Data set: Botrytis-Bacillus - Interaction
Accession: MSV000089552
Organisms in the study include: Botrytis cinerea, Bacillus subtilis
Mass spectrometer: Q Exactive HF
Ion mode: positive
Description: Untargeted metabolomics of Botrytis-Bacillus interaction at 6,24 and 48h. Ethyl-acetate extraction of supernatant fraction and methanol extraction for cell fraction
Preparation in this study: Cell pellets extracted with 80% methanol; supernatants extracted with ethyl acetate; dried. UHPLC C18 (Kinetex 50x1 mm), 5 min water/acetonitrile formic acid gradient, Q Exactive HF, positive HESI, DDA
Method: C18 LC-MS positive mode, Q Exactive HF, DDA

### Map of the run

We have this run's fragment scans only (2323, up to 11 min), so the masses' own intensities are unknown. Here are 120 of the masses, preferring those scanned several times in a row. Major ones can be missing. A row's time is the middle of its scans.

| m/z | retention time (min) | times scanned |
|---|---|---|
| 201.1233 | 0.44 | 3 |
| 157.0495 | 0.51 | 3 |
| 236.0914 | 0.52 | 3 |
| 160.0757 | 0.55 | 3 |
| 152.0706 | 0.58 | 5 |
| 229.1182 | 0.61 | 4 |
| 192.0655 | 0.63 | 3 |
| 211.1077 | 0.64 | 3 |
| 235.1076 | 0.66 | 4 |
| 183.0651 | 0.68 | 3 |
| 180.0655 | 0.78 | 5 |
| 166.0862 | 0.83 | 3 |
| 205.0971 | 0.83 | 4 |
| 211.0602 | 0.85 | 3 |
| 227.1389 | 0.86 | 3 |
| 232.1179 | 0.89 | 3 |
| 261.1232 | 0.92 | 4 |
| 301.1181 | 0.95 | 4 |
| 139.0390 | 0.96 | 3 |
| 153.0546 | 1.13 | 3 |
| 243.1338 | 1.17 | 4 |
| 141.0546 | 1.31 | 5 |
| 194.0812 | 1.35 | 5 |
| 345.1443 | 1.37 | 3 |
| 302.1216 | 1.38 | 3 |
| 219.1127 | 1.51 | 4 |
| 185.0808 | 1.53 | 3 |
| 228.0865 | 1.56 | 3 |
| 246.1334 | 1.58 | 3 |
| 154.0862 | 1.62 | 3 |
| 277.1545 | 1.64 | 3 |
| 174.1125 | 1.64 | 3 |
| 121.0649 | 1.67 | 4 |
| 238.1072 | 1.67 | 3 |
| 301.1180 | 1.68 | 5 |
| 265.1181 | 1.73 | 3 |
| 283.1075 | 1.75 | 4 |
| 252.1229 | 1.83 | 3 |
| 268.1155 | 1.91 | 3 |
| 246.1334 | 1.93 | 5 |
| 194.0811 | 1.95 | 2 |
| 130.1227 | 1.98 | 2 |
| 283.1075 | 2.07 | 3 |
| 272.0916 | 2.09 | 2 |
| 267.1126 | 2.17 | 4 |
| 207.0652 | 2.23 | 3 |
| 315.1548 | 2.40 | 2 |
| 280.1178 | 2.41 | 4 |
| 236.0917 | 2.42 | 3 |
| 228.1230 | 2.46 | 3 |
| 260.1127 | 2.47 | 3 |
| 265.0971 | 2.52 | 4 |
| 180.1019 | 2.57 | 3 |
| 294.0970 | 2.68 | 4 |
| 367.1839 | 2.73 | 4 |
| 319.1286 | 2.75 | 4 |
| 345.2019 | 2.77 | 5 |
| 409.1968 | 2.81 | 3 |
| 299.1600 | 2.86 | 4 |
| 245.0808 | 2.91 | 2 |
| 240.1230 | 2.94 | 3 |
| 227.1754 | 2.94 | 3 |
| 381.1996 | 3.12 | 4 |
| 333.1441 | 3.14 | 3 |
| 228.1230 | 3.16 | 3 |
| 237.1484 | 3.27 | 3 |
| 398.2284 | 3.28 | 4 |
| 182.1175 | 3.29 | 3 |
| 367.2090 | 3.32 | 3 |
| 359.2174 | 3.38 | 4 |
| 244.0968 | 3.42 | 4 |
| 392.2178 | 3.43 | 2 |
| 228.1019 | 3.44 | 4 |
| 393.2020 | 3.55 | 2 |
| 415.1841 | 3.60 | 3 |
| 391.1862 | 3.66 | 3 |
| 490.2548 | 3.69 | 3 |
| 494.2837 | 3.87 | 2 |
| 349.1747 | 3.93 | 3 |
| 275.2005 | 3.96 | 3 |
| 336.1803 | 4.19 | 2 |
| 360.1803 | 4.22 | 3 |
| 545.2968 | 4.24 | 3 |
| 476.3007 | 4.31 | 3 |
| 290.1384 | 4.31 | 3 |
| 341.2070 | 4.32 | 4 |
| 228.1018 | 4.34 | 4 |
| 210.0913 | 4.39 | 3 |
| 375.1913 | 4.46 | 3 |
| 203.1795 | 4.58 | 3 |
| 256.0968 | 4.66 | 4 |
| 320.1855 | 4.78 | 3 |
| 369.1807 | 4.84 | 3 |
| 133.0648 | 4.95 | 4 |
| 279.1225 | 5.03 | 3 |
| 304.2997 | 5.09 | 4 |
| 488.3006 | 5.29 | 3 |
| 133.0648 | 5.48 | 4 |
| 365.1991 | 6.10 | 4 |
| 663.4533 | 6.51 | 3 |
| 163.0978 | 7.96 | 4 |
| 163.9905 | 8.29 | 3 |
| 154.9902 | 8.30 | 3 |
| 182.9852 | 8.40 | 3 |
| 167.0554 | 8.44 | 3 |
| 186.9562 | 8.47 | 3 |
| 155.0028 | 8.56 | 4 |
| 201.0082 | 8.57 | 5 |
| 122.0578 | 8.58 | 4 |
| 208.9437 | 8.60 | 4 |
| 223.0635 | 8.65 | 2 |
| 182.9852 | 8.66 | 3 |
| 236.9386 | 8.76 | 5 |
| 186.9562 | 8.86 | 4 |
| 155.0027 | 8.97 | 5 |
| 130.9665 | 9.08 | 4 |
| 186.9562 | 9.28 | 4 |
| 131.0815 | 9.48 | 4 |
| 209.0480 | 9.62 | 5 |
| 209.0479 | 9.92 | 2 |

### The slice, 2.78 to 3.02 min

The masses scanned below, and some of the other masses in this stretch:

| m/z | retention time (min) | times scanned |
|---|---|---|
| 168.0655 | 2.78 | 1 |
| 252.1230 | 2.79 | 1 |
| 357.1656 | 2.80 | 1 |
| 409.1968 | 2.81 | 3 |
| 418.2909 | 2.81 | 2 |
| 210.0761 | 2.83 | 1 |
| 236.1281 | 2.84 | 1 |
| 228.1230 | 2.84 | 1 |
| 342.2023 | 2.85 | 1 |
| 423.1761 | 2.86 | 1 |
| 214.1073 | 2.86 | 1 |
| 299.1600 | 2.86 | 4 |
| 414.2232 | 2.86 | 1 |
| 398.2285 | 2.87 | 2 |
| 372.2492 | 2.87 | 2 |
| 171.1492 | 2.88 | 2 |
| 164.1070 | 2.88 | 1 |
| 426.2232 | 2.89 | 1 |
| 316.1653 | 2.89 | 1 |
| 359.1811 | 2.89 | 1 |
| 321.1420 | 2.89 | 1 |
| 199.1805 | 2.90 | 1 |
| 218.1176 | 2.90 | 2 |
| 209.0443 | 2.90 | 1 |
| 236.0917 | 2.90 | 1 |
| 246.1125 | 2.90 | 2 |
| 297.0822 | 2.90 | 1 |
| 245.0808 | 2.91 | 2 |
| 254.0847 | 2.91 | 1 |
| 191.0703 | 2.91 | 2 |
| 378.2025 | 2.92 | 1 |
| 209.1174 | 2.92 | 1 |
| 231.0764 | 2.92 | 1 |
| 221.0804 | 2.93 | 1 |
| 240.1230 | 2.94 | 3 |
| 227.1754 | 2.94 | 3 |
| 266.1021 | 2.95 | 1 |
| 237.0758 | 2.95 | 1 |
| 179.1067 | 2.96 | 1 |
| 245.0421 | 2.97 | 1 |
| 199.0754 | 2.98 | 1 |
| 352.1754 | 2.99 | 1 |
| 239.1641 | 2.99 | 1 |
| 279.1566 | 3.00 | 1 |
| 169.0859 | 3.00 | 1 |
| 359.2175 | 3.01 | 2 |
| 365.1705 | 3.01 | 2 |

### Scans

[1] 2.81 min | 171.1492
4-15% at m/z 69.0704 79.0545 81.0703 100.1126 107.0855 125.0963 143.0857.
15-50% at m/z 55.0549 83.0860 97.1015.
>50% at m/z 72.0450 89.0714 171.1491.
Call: Ion C9H19N2O+, likely [M+H]+ of C9H18N2O; structure open.
Peak formulas, by exact mass: 55.0549 = C4H7+ (C5H12N2O lost) | 69.0704 = C5H9+ (C4H10N2O lost) | 72.0450 = C3H6NO+ (C6H13N lost) | 79.0545 = C6H7+ | 81.0703 = C6H9+ (C3H10N2O lost) | 83.0860 = C6H11+ (C3H8N2O lost) | 89.0714 = C3H9N2O+ (C6H10 lost) | 97.1015 = C7H13+ (C2H6N2O lost) | 100.1126 = C6H14N+ (C3H5NO lost) | 107.0855 = C8H11+ | 125.0963 = C8H13O+ (CH6N2 lost) | 171.1491 = C9H19N2O+ (precursor)
Structure candidates for C9H18N2O [M+H]+, most likely first: 0.48 3-Cyclohexyl-1,1-dimethylurea, CN(C)C(=O)NC1CCCCC1 | 0.52 none of these

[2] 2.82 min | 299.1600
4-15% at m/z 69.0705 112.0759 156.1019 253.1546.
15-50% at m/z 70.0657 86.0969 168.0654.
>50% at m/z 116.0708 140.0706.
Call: Ion C14H23N2O5+, likely [M+H]+ of C14H22N2O5; structure open. Class: Carboxylic acids and derivatives.
Peak formulas, by exact mass: 69.0705 = C5H9+ | 70.0657 = C4H8N+ | 86.0969 = C5H12N+ | 112.0759 = C6H10NO+ (C8H13NO4 lost) | 116.0708 = C5H10NO2+ (C9H13NO3 lost) | 140.0706 = C7H10NO2+ (C7H13NO3 lost) | 156.1019 = C8H14NO2+ (C6H9NO3 lost) | 168.0654 = C8H10NO3+ (C6H13NO2 lost) | 253.1546 = C13H21N2O3+ (CH2O2 lost)
Structure candidates for C14H22N2O5 [M+H]+, most likely first: 0.12 CCC(C)C(NC(=O)C1CO1)C(=O)N1CCCC1C(=O)O | 0.08 CCC(C)C(NC(=O)C(C)=O)C(=O)N1CCCC1C(=O)O (in silico) | 0.80 none of these

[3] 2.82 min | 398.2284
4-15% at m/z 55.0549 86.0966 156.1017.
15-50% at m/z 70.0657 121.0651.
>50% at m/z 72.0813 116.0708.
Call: Ion C19H32N3O6+, likely [M+H]+ of C19H31N3O6; structure open. Class: Carboxylic acids and derivatives.
Peak formulas, by exact mass: 55.0549 = C4H7+ | 70.0657 = C4H8N+ | 72.0813 = C4H10N+ | 86.0966 = C5H12N+ | 116.0708 = C5H10NO2+ | 121.0651 = C8H9O+ | 156.1017 = C8H14NO2+

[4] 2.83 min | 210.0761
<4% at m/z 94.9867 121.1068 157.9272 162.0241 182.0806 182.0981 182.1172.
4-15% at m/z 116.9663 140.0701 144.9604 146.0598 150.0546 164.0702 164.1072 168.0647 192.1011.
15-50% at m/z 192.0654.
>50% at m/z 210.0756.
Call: Composition C10H12NO4+; not identified further. Another ion of the same compound would help confirm this.
Peak formulas, by exact mass: 140.0701 = C7H10NO2+ (C3H2O2 lost) | 146.0598 = C9H8NO+ (CH2O2 + H2O lost) | 150.0546 = C8H8NO2+ (C2H4O2 lost) | 164.0702 = C9H10NO2+ (CH2O2 lost) | 182.0806 = C9H12NO3+ (CO lost) | 192.0654 = C10H10NO3+ (H2O lost) | 210.0756 = C10H12NO4+ (precursor)

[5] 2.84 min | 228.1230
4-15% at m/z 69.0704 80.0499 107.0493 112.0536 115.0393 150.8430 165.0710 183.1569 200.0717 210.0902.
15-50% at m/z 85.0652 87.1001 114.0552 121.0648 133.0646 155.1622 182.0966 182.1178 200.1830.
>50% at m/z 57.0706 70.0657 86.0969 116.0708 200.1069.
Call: Ion C11H18NO4+, likely [M+H]+ of C11H17NO4; structure open.
Peak formulas, by exact mass: 57.0706 = C4H9+ (C7H9NO4 lost) | 69.0704 = C5H9+ (C6H9NO4 lost) | 70.0657 = C4H8N+ (C7H10O4 lost) | 80.0499 = C5H6N+ (C6H12O4 lost) | 85.0652 = C5H9O+ (C6H9NO3 lost) | 86.0969 = C5H12N+ (C6H6O4 lost) | 107.0493 = C7H7O+ (C4H11NO3 lost) | 114.0552 = C5H8NO2+ (C6H10O2 lost) | 115.0393 = C5H7O3+ (C6H11NO lost) | 116.0708 = C5H10NO2+ (C6H8O2 lost) | 121.0648 = C8H9O+ (C3H9NO3 lost) | 133.0646 = C9H9O+ | 182.1178 = C10H16NO2+ (CH2O2 lost)

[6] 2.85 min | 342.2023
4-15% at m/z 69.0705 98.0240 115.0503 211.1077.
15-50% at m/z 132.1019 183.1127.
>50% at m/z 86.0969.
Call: Ion C16H28N3O5+, likely [M+H]+ of C16H27N3O5; structure open.
Peak formulas, by exact mass: 69.0705 = C5H9+ | 86.0969 = C5H12N+ | 98.0240 = C4H4NO2+ | 115.0503 = C4H7N2O2+ | 132.1019 = C6H14NO2+ | 183.1127 = C9H15N2O2+ (C7H13NO3 lost) | 211.1077 = C10H15N2O3+ (C6H13NO2 lost)
Structure candidates for C16H27N3O5 [M+H]+, most likely first: 0.09 CC(C)CC(NC(=O)C(NC(=O)C1CCC(=O)N1)C(C)C)C(=O)O (in silico) | 0.04 CCC(C)C(NC(=O)C(NC(=O)C1CCC(=O)N1)C(C)C)C(=O)O (in silico) | 0.87 none of these

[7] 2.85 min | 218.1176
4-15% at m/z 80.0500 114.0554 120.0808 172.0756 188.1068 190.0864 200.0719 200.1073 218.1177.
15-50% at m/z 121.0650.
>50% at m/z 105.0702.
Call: Composition C13H16NO2+; not identified further.
Peak formulas, by exact mass: 80.0500 = C5H6N+ (C8H10O2 lost) | 105.0702 = C8H9+ (C5H7NO2 lost) | 114.0554 = C5H8NO2+ (C8H8 lost) | 120.0808 = C8H10N+ (C5H6O2 lost) | 121.0650 = C8H9O+ (C5H7NO lost) | 172.0756 = C11H10NO+ (C2H6O lost) | 188.1068 = C12H14NO+ (CH2O lost) | 190.0864 = C11H12NO2+ (C2H4 lost) | 200.1073 = C13H14NO+ (H2O lost) | 218.1177 = C13H16NO2+ (precursor)

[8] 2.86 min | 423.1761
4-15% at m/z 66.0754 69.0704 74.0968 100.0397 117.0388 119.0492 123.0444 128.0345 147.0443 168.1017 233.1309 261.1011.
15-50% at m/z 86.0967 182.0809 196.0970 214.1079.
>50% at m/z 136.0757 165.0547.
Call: Ion C20H27N2O8+, likely [M+H]+ of C20H26N2O8; structure open. Class: Carboxylic acids and derivatives.
Peak formulas, by exact mass: 69.0704 = C5H9+ | 74.0968 = C4H12N+ | 86.0967 = C5H12N+ | 100.0397 = C4H6NO2+ | 119.0492 = C8H7O+ | 123.0444 = C7H7O2+ | 128.0345 = C5H6NO3+ | 136.0757 = C8H10NO+ | 147.0443 = C9H7O2+ | 165.0547 = C9H9O3+ | 168.1017 = C9H14NO2+ | 182.0809 = C9H12NO3+ | 196.0970 = C10H14NO3+ | 214.1079 = C10H16NO4+

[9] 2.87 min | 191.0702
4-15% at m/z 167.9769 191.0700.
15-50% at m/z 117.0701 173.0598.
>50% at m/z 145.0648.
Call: Composition C11H11O3+; not identified further.
Peak formulas, by exact mass: 117.0701 = C9H9+ (C2H2O3 lost) | 145.0648 = C10H9O+ (CH2O2 lost) | 173.0598 = C11H9O2+ (H2O lost) | 191.0700 = C11H11O3+ (precursor)

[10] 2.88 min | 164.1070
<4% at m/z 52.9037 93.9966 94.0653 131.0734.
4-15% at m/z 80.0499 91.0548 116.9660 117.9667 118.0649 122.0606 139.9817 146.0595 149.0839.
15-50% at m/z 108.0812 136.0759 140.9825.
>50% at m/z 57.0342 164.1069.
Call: Ion C10H14NO+, likely [M+H]+ of C10H13NO; structure open.
Peak formulas, by exact mass: 57.0342 = C3H5O+ (C7H9N lost) | 80.0499 = C5H6N+ (C5H8O lost) | 91.0548 = C7H7+ (C3H7NO lost) | 94.0653 = C6H8N+ (C4H6O lost) | 108.0812 = C7H10N+ (C3H4O lost) | 118.0649 = C8H8N+ (C2H6O lost) | 122.0606 = C7H8NO+ (C3H6 lost) | 136.0759 = C8H10NO+ (C2H4 lost) | 149.0839 = C9H11NO+• | 164.1069 = C10H14NO+ (precursor)
Structure candidates for C10H13NO [M+H]+, most likely first: 0.41 5-propionyl-2,3-dihydro-1H-pyrrolizine, CCC(=O)c1ccc2n1CCC2 | 0.59 none of these

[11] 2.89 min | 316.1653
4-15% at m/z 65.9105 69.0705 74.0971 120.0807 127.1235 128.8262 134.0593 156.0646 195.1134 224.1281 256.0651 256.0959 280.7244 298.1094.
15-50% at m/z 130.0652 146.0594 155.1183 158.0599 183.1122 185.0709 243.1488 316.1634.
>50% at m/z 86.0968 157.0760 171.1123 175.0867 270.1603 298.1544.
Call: C17H21N3O3, [M+H]+, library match (level 2). SMILES CC(C)CC1NC(=O)C2CC3(O)c4ccccc4NC3N2C1=O Isomers are not excluded.
Peak formulas, by exact mass: 86.0968 = C5H12N+ | 120.0807 = C8H10N+ (C9H12N2O3 lost) | 127.1235 = C7H15N2+ (C10H7NO3 lost) | 130.0652 = C9H8N+ (C8H14N2O3 lost) | 134.0593 = C8H8NO+ (C9H14N2O2 lost) | 146.0594 = C9H8NO+ (C8H14N2O2 lost) | 155.1183 = C8H15N2O+ (C9H7NO2 lost) | 157.0760 = C10H9N2+ (C7H13NO3 lost) | 158.0599 = C10H8NO+ (C7H14N2O2 lost) | 171.1123 = C8H15N2O2+ (C9H7NO lost) | 175.0867 = C10H11N2O+ (C7H11NO2 lost) | 183.1122 = C9H15N2O2+ (C8H7NO lost) | 185.0709 = C11H9N2O+ (C6H13NO2 lost) | 195.1134 = C10H15N2O2+ (C7H7NO lost) | 243.1488 = C15H19N2O+ (C2H3NO2 lost) | 270.1603 = C16H20N3O+ (CH2O2 lost) | 316.1634 = C17H22N3O3+ (precursor)

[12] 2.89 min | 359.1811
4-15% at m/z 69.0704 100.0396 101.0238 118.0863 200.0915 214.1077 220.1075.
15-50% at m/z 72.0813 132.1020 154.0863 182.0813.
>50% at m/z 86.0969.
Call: Ion C16H27N2O7+, likely [M+H]+ of C16H26N2O7; structure open. Class: Carboxylic acids and derivatives.
Peak formulas, by exact mass: 69.0704 = C5H9+ | 72.0813 = C4H10N+ | 86.0969 = C5H12N+ | 100.0396 = C4H6NO2+ | 101.0238 = C4H5O3+ | 118.0863 = C5H12NO2+ | 132.1020 = C6H14NO2+ | 154.0863 = C8H12NO2+ | 182.0813 = C9H12NO3+ (C7H15NO4 lost) | 200.0915 = C9H14NO4+ (C7H13NO3 lost) | 214.1077 = C10H16NO4+ (C6H11NO3 lost)

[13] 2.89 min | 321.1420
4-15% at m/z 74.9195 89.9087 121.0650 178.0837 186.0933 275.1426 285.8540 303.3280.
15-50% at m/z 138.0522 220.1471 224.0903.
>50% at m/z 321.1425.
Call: Appears at about the same time as scan 2, and the two masses fit one molecule, C14H22N2O5, as [M+H]+ there and [M+Na]+ here. The ion is then C14H22N2NaO5+.

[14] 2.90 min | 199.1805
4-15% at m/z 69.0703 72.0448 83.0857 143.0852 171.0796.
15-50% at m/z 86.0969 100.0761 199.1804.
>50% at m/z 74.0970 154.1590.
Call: Composition C11H23N2O+; not identified further. Possibly formed in the source.
Peak formulas, by exact mass: 69.0703 = C5H9+ (C6H14N2O lost) | 72.0448 = C3H6NO+ (C8H17N lost) | 74.0970 = C4H12N+ (C7H11NO lost) | 83.0857 = C6H11+ (C5H12N2O lost) | 86.0969 = C5H12N+ (C6H11NO lost) | 100.0761 = C5H10NO+ (C6H13N lost) | 154.1590 = C10H20N+ (CH3NO lost) | 199.1804 = C11H23N2O+ (precursor)

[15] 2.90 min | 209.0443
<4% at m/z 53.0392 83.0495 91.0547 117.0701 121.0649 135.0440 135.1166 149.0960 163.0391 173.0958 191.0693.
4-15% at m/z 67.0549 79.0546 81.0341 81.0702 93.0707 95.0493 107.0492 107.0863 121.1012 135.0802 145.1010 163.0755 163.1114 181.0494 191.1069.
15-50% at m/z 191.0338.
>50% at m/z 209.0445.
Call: Composition C10H9O5+; not identified further.
Peak formulas, by exact mass: 53.0392 = C4H5+ (C6H4O5 lost) | 79.0546 = C6H7+ (C4H2O5 lost) | 81.0341 = C5H5O+ (C5H4O4 lost) | 91.0547 = C7H7+ (C3H2O5 lost) | 93.0707 = C7H9+ (C3O5 lost) | 95.0493 = C6H7O+ (C4H2O4 lost) | 107.0492 = C7H7O+ (C3H2O4 lost) | 121.0649 = C8H9O+ (C2O4 lost) | 135.0440 = C8H7O2+ (C2H2O3 lost) | 163.0391 = C9H7O3+ (CH2O2 lost) | 181.0494 = C9H9O4+ (CO lost) | 191.0338 = C10H7O4+ (H2O lost) | 209.0445 = C10H9O5+ (precursor)

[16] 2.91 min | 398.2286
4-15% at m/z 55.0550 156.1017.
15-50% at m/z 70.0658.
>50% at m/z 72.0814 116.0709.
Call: Ion C19H32N3O6+, likely [M+H]+ of C19H31N3O6; structure open.
Peak formulas, by exact mass: 55.0550 = C4H7+ | 70.0658 = C4H8N+ | 72.0814 = C4H10N+ | 116.0709 = C5H10NO2+ | 156.1017 = C8H14NO2+

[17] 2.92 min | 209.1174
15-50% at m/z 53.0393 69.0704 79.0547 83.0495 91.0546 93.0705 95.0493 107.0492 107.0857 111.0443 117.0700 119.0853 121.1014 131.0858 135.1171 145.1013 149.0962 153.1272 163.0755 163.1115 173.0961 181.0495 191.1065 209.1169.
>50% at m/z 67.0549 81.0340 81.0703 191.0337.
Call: Composition C12H17O3+; not identified further. Possibly formed in the source.
Peak formulas, by exact mass: 53.0393 = C4H5+ (C8H12O3 lost) | 67.0549 = C5H7+ (C7H10O3 lost) | 69.0704 = C5H9+ (C7H8O3 lost) | 79.0547 = C6H7+ (C6H10O3 lost) | 81.0340 = C5H5O+ (C7H12O2 lost) | 81.0703 = C6H9+ (C6H8O3 lost) | 83.0495 = C5H7O+ (C7H10O2 lost) | 91.0546 = C7H7+ (C5H10O3 lost) | 93.0705 = C7H9+ (C5H8O3 lost) | 95.0493 = C6H7O+ (C6H10O2 lost) | 107.0492 = C7H7O+ (C5H10O2 lost) | 107.0857 = C8H11+ (C4H6O3 lost) | 111.0443 = C6H7O2+ (C6H10O lost) | 117.0700 = C9H9+ (C3H8O3 lost) | 119.0853 = C9H11+ (C3H6O3 lost) | 121.1014 = C9H13+ (C3H4O3 lost) | 131.0858 = C10H11+ (C2H6O3 lost) | 135.1171 = C10H15+ (C2H2O3 lost) | 145.1013 = C11H13+ (CH2O2 + H2O lost) | 149.0962 = C10H13O+ (C2H4O2 lost) | 153.1272 = C10H17O+ (C2O2 lost) | 163.0755 = C10H11O2+ (C2H6O lost) | 163.1115 = C11H15O+ (CH2O2 lost) | 173.0961 = C12H13O+ (2 H2O lost) | 191.1065 = C12H15O2+ (H2O lost) | 209.1169 = C12H17O3+ (precursor)

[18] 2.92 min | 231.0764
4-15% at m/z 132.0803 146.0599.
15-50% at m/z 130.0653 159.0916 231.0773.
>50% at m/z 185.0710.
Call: Composition C12H11N2O3+; not identified further.
Peak formulas, by exact mass: 130.0653 = C9H8N+ (C3H3NO3 lost) | 132.0803 = C9H10N+ (C3HNO3 lost) | 146.0599 = C9H8NO+ (C3H3NO2 lost) | 159.0916 = C10H11N2+ (C2O3 lost) | 185.0710 = C11H9N2O+ (CH2O2 lost) | 231.0773 = C12H11N2O3+ (precursor)

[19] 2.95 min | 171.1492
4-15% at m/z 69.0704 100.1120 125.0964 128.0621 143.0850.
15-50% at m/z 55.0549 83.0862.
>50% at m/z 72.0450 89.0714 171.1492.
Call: Ion C9H19N2O+, likely [M+H]+ of C9H18N2O; structure open.
Peak formulas, by exact mass: 55.0549 = C4H7+ (C5H12N2O lost) | 69.0704 = C5H9+ (C4H10N2O lost) | 72.0450 = C3H6NO+ (C6H13N lost) | 83.0862 = C6H11+ (C3H8N2O lost) | 89.0714 = C3H9N2O+ (C6H10 lost) | 100.1120 = C6H14N+ (C3H5NO lost) | 125.0964 = C8H13O+ (CH6N2 lost) | 171.1492 = C9H19N2O+ (precursor)
Structure candidates for C9H18N2O [M+H]+, most likely first: 0.49 3-Cyclohexyl-1,1-dimethylurea, CN(C)C(=O)NC1CCCCC1 | 0.51 none of these

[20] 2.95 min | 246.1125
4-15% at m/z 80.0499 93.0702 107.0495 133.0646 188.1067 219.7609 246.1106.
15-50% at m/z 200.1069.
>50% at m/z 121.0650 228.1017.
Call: Composition C14H16NO3+; not identified further.
Peak formulas, by exact mass: 80.0499 = C5H6N+ (C9H10O3 lost) | 93.0702 = C7H9+ (C7H7NO3 lost) | 107.0495 = C7H7O+ (C7H9NO2 lost) | 121.0650 = C8H9O+ (C6H7NO2 lost) | 133.0646 = C9H9O+ (C5H7NO2 lost) | 188.1067 = C12H14NO+ (C2H2O2 lost) | 200.1069 = C13H14NO+ (CH2O2 lost) | 228.1017 = C14H14NO2+ (H2O lost) | 246.1106 = C14H16NO3+ (precursor)

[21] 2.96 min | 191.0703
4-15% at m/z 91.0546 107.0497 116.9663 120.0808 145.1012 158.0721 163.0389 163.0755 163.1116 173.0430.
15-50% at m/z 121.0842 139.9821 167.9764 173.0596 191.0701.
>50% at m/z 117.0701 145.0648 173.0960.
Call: Composition C11H11O3+; not identified further. Possibly formed in the source.
Peak formulas, by exact mass: 91.0546 = C7H7+ (C4H4O3 lost) | 107.0497 = C7H7O+ (C4H4O2 lost) | 117.0701 = C9H9+ (C2H2O3 lost) | 145.0648 = C10H9O+ (CH2O2 lost) | 163.0389 = C9H7O3+ (C2H4 lost) | 163.0755 = C10H11O2+ (CO lost) | 173.0596 = C11H9O2+ (H2O lost) | 191.0701 = C11H11O3+ (precursor)

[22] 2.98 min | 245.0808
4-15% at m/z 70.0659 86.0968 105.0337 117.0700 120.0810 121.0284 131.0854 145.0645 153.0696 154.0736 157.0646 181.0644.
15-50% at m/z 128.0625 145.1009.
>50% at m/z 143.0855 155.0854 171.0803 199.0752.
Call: Formula C14H12O4 ([M+H]+), rings plus double bonds: 9. No structure assigned.
Peak formulas, by exact mass: 105.0337 = C7H5O+ (C7H8O3 lost) | 117.0700 = C9H9+ (C5H4O4 lost) | 121.0284 = C7H5O2+ (C7H8O2 lost) | 128.0625 = C10H8+• | 131.0854 = C10H11+ (C4H2O4 lost) | 143.0855 = C11H11+ (C3H2O4 lost) | 145.0645 = C10H9O+ (C4H4O3 lost) | 145.1009 = C11H13+ (C3O4 lost) | 153.0696 = C12H9+ (C2H4O4 lost) | 155.0854 = C12H11+ (C2H2O4 lost) | 157.0646 = C11H9O+ (C3H4O3 lost) | 171.0803 = C12H11O+ (C2H2O3 lost) | 181.0644 = C13H9O+ (CH2O2 + H2O lost) | 199.0752 = C13H11O2+ (CH2O2 lost)

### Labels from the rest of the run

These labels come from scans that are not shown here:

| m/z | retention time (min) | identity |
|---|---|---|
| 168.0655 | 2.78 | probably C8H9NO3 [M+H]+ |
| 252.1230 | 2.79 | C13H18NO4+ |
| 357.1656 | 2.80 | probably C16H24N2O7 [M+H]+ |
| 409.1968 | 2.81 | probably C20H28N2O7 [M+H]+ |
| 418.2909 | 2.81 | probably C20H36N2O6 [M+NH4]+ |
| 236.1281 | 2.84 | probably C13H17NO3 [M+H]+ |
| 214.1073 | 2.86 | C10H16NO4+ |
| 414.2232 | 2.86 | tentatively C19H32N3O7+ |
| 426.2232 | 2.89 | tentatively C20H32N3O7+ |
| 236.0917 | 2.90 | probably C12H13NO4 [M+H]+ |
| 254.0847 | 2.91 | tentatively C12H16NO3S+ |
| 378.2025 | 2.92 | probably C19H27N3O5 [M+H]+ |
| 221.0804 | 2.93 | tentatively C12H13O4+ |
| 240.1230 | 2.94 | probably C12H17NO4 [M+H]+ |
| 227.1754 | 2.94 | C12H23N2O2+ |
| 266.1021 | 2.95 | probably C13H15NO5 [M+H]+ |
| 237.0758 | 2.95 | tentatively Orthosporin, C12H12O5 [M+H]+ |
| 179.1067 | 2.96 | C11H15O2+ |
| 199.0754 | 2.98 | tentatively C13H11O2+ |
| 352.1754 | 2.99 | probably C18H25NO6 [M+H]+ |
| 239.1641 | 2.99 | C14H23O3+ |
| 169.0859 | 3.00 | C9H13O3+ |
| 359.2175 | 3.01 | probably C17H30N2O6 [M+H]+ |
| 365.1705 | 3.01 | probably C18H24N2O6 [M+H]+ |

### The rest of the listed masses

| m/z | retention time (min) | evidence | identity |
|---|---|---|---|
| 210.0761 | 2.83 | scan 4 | probably C10H12NO4+ |
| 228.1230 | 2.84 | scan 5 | probably C11H17NO4 [M+H]+ |
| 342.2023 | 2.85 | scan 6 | probably C16H27N3O5 [M+H]+ |
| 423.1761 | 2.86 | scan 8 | probably C20H26N2O8 [M+H]+ |
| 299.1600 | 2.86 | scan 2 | probably C14H22N2O5 [M+H]+ |
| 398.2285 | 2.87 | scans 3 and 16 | probably C19H31N3O6 [M+H]+ |
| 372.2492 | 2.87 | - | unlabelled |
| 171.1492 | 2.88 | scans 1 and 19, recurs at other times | probably C9H18N2O [M+H]+ (perhaps background, or a peak's tail) |
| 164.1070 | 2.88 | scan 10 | probably C10H13NO [M+H]+ |
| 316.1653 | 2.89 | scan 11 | putatively CC(C)CC1NC(=O)C2CC3(O)c4ccccc4NC3N2C1=O or an isomer, C17H21N3O3 [M+H]+ |
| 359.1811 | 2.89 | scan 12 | probably C16H26N2O7 [M+H]+ |
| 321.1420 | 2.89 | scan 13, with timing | probably [M+Na]+ of the molecule that gives 299.1600 (C14H22N2O5) |
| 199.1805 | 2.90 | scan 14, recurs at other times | C11H23N2O+ (perhaps background, or a peak's tail) |
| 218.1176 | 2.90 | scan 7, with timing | probably [M+H-H2O]+ of the molecule that gives 236.1281 (C13H17NO3) |
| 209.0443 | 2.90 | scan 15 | C10H9O5+ |
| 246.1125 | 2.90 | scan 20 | C14H16NO3+ |
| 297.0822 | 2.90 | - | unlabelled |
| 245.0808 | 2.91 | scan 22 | probably C14H12O4 [M+H]+ |
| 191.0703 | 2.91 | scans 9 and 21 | C11H11O3+ |
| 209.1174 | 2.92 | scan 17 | C12H17O3+ |
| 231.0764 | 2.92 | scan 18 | C12H11N2O3+ |
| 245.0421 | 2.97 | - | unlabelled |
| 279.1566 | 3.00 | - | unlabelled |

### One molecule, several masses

- At 2.84 min, 2 masses probably come from one molecule, C13H17NO3: 236.1281 [M+H]+ and 218.1176 [M+H-H2O]+.
- At 2.86 min, 2 masses probably come from one molecule, C14H22N2O5: 299.1600 [M+H]+ and 321.1420 [M+Na]+.